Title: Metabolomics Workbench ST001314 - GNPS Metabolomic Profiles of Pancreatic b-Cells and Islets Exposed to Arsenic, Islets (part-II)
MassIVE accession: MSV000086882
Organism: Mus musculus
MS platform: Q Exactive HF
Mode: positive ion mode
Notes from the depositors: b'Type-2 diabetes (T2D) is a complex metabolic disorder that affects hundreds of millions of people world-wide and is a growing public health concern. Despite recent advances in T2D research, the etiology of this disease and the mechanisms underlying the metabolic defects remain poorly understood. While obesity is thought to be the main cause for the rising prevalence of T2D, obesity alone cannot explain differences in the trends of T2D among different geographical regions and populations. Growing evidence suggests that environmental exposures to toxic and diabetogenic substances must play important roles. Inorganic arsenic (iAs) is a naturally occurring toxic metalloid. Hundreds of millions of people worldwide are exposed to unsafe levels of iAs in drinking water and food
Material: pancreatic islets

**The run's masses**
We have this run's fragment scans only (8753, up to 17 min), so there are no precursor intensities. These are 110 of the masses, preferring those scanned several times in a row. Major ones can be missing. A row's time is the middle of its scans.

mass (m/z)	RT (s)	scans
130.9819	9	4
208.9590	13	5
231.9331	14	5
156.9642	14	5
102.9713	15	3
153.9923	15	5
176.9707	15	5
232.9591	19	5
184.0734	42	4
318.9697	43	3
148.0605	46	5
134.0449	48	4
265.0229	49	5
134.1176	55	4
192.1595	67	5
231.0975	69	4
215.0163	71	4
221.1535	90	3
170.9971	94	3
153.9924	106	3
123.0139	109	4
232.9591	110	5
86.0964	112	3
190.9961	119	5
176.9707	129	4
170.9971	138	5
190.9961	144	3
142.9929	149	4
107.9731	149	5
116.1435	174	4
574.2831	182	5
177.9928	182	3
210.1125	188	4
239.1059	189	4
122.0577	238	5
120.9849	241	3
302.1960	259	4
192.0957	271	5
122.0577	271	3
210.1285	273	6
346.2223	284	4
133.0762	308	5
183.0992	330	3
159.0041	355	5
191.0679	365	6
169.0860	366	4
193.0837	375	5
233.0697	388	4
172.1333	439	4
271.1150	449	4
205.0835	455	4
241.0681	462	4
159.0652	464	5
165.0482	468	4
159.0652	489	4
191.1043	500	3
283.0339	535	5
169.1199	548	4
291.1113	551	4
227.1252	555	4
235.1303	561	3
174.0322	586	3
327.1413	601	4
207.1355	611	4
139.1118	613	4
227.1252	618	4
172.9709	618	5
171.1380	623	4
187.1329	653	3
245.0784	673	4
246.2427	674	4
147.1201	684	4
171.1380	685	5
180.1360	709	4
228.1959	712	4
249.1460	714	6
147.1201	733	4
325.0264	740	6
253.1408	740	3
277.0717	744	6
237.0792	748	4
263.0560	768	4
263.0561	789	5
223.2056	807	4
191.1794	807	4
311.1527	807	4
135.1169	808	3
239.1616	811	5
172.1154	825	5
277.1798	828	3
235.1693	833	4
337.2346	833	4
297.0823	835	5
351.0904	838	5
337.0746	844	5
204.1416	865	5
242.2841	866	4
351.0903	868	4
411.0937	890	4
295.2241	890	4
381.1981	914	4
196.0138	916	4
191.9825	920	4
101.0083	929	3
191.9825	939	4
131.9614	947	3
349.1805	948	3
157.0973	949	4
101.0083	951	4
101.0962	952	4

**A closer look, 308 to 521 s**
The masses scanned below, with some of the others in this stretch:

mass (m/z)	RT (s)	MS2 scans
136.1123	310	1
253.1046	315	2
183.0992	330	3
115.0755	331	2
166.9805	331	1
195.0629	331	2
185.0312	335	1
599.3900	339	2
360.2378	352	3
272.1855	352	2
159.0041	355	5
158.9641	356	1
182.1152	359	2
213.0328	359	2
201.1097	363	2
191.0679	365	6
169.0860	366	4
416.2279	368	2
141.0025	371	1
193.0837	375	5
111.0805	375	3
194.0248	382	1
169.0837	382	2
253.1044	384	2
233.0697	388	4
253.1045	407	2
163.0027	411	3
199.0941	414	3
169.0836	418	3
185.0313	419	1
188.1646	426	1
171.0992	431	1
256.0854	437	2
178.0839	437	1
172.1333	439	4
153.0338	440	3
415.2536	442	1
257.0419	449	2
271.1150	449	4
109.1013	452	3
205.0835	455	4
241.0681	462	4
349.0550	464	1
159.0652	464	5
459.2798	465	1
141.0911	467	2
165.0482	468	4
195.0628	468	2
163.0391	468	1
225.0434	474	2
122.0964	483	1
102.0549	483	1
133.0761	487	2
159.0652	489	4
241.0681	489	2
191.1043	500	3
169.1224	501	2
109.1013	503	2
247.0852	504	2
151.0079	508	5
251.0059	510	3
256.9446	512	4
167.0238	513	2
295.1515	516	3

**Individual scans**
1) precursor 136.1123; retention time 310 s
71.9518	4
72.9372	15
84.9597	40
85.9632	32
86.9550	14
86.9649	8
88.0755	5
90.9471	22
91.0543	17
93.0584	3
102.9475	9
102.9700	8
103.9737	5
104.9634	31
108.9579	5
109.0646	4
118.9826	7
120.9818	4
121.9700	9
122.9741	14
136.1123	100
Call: Tentative composition C9H14N+. The call may need more than this one scan.

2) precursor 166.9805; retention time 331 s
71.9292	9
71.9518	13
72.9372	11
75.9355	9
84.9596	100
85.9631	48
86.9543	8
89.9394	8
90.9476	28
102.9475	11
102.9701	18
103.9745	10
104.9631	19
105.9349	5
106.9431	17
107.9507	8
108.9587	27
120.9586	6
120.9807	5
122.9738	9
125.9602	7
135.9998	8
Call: Reads as inorganic or metal-containing ion. Estimated probability 0.80.

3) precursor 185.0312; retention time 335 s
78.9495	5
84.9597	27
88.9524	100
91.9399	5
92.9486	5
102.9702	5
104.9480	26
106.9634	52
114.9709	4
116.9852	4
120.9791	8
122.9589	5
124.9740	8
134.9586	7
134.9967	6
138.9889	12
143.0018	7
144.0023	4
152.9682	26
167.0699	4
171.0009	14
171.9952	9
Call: Reads as inorganic or metal-containing ion. Estimated probability 0.80.

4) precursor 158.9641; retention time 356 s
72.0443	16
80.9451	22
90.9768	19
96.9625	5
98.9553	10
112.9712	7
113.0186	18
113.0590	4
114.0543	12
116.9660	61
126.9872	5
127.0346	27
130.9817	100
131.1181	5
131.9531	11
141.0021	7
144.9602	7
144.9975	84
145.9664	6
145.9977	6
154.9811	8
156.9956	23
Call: Reads as salt cluster ion. A better scan would help confirm this. Estimated probability 0.78.

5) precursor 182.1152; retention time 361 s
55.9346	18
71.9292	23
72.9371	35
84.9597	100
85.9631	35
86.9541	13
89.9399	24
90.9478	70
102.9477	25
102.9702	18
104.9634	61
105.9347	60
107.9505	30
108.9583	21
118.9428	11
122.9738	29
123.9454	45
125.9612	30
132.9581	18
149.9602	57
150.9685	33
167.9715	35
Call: The ion is C8H17NNaO2+. This ion alone may not settle the call. Much of the strong signal is not assigned to this ion.

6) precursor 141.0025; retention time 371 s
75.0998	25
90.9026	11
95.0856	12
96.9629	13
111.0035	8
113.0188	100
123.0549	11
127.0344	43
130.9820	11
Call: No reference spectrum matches. Formula: undetermined.

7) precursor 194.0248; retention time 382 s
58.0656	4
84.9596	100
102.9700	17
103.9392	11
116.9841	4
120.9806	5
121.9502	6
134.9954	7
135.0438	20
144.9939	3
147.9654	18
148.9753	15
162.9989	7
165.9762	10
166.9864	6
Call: Reads as inorganic or metal-containing ion. Estimated probability 0.65.

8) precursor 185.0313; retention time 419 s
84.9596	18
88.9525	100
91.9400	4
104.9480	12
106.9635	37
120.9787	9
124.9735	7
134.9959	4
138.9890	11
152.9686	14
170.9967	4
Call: Reads as inorganic or metal-containing ion. Estimated probability 0.80.

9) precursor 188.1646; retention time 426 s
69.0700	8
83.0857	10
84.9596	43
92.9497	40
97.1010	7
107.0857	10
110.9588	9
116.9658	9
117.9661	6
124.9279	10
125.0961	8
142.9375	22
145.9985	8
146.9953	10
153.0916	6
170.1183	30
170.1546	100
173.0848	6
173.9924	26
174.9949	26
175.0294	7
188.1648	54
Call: Fragments: 170.1546 C10H20NO+, 83.0857 C6H11+. C10H22NO2+; most likely C10H21NO2 as [M+H]+. No structure assigned. Much of the strong signal is not assigned to this ion.

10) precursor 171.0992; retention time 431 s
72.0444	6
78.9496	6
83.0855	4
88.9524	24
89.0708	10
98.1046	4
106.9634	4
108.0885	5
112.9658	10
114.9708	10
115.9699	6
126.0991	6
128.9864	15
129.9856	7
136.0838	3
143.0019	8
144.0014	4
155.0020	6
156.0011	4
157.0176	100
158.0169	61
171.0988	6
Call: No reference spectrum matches. Formula: undetermined.

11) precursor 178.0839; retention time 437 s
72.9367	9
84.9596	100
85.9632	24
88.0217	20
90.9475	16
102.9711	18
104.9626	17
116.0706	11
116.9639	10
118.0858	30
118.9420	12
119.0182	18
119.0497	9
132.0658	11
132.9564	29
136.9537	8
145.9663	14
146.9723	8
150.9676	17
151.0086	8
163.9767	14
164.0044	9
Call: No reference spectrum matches. Formula: undetermined.

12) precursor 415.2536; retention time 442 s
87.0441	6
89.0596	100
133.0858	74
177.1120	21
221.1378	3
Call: Fragments: 221.1378 C10H21O5+, 177.1120 C8H17O4+, 133.0858 C6H13O3+, 89.0596 C4H9O2+, 87.0441 C4H7O2+. [M+H]+, C18H38O10, OCCOCCOCCOCCOCCOCCOCCOCCOCCO, Nonaethylene glycol [level 2]. Compound class: Organic oxygen compounds > Organooxygen compounds.

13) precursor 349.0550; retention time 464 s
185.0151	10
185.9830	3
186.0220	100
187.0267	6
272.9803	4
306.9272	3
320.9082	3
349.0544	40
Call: Tentative composition C16H14N4NaS2+. This ion alone may not settle the call. Estimated probability 0.82.

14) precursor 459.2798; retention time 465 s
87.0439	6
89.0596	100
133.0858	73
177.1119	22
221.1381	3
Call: Assigned ions: 221.1381 C10H21O5+, 177.1119 C8H17O4+, 133.0858 C6H13O3+, 89.0596 C4H9O2+, 87.0439 C4H7O2+. Tentative: decaethylene glycol (C20H42O11, [M+H]+), OCCOCCOCCOCCOCCOCCOCCOCCOCCOCCO, or a close isomer. (Organic oxygen compounds > Organooxygen compounds)

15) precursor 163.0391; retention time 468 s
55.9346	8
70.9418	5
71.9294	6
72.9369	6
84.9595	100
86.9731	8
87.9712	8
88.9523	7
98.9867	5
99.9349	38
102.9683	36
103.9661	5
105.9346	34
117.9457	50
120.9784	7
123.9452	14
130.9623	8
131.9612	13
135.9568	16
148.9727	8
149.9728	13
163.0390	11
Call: Reads as inorganic or metal-containing ion. Estimated probability 0.80.

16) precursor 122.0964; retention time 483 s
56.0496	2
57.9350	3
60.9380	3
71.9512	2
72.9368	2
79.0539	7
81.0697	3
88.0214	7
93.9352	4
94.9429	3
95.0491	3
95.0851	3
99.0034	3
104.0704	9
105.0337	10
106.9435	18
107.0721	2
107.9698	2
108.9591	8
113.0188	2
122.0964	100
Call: Tentative composition C8H12N+. The call may need more than this one scan.

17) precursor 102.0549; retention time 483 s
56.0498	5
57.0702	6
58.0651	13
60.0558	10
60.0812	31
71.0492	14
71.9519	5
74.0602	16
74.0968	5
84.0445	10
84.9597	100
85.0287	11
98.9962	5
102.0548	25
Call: Peaks explained: 74.0602 C3H8NO+, 58.0651 C3H8N+. The ion is C4H8NO2+.

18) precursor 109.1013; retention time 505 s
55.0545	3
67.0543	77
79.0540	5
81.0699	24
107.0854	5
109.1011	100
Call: Assigned ions: 81.0699 C6H9+, 79.0540 C6H7+, 67.0543 C5H7+, 55.0545 C4H7+. The ion is C8H13+. Estimated probability 1.00.

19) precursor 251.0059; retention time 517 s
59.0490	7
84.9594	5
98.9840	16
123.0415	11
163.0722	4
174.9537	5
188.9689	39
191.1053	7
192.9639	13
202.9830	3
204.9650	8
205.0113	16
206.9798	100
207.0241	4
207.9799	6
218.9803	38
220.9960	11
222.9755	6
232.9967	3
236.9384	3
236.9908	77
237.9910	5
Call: Reads as inorganic or metal-containing ion. Estimated probability 0.80.

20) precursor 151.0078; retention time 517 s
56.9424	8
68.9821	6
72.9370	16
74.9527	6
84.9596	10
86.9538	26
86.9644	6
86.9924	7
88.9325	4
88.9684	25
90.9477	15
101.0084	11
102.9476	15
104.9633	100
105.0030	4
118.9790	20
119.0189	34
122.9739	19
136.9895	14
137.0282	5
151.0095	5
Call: Reads as inorganic or metal-containing ion. Estimated probability 0.80.

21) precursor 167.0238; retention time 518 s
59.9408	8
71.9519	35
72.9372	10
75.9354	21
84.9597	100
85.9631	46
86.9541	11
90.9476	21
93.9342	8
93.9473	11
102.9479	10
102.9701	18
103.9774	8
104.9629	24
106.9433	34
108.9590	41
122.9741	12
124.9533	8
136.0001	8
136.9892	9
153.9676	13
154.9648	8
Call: Reads as inorganic or metal-containing ion. Estimated probability 0.80.

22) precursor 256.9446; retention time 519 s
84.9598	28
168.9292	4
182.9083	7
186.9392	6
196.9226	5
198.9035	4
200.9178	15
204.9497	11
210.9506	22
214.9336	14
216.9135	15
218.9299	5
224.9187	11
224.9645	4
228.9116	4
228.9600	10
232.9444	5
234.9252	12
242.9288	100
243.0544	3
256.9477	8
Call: Reads as inorganic or metal-containing ion. Estimated probability 0.80.

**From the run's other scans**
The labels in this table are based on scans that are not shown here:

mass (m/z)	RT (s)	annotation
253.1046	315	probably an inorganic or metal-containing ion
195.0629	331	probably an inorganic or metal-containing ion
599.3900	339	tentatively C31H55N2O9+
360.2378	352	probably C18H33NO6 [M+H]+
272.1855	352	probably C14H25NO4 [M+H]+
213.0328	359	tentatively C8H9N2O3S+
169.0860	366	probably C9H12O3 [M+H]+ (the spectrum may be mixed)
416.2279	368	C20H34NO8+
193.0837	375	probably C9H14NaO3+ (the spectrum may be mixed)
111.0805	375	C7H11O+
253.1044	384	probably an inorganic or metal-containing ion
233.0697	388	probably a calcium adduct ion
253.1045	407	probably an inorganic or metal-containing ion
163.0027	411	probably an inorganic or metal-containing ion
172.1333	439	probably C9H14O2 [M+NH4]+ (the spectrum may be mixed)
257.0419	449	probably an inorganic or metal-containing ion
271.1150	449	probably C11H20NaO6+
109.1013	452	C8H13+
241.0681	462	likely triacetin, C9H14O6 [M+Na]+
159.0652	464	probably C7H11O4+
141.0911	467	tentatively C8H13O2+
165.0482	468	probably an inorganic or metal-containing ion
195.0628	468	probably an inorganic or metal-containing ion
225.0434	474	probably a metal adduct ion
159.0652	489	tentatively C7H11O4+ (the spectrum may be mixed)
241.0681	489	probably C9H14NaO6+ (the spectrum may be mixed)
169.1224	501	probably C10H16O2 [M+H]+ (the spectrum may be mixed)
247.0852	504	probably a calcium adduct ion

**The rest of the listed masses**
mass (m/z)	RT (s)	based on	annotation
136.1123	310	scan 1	tentatively C9H14N+
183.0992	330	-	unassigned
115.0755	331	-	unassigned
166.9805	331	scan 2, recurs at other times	probably an inorganic or metal-containing ion (perhaps background, or a peak's tail)
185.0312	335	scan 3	probably an inorganic or metal-containing ion
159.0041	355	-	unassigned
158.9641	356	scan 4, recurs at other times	probably a salt cluster ion (perhaps background, or a peak's tail)
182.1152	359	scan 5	probably C8H17NNaO2+ (the spectrum may be mixed)
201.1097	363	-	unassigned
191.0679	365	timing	probably [M+Na]+ of the molecule that gives 169.0860 (C9H12O3)
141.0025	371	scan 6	unassigned
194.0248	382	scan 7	probably an inorganic or metal-containing ion
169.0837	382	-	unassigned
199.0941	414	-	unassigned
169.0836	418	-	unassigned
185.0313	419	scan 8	probably an inorganic or metal-containing ion
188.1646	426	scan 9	probably C10H21NO2 [M+H]+ (the spectrum may be mixed)
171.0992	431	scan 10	unassigned
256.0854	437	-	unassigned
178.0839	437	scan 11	unassigned
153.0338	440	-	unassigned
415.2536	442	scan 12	putatively Nonaethylene glycol, C18H38O10 [M+H]+, usually a lab contaminant
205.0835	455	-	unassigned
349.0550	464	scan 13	tentatively C16H14N4NaS2+
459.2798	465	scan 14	tentatively decaethylene glycol or an isomer, C20H42O11 [M+H]+, usually a lab contaminant
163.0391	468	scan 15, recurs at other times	probably an inorganic or metal-containing ion (perhaps background, or a peak's tail)
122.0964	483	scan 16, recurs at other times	tentatively C8H12N+ (perhaps background, or a peak's tail)
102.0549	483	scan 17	probably C4H8NO2+
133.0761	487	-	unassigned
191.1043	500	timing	probably [M+Na]+ of the molecule that gives 169.1224 (C10H16O2)
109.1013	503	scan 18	C8H13+
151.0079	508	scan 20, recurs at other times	probably an inorganic or metal-containing ion (perhaps background, or a peak's tail)
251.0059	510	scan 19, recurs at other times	probably an inorganic or metal-containing ion (perhaps background, or a peak's tail)
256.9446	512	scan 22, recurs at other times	probably an inorganic or metal-containing ion (perhaps background, or a peak's tail)
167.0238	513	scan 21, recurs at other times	probably an inorganic or metal-containing ion (perhaps background, or a peak's tail)
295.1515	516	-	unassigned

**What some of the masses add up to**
- At 366 s, 2 masses probably come from one molecule, C9H12O3: 169.0860 [M+H]+ and 191.0679 [M+Na]+.
- At 501 s, 2 masses probably come from one molecule, C10H16O2: 169.1224 [M+H]+ and 191.1043 [M+Na]+.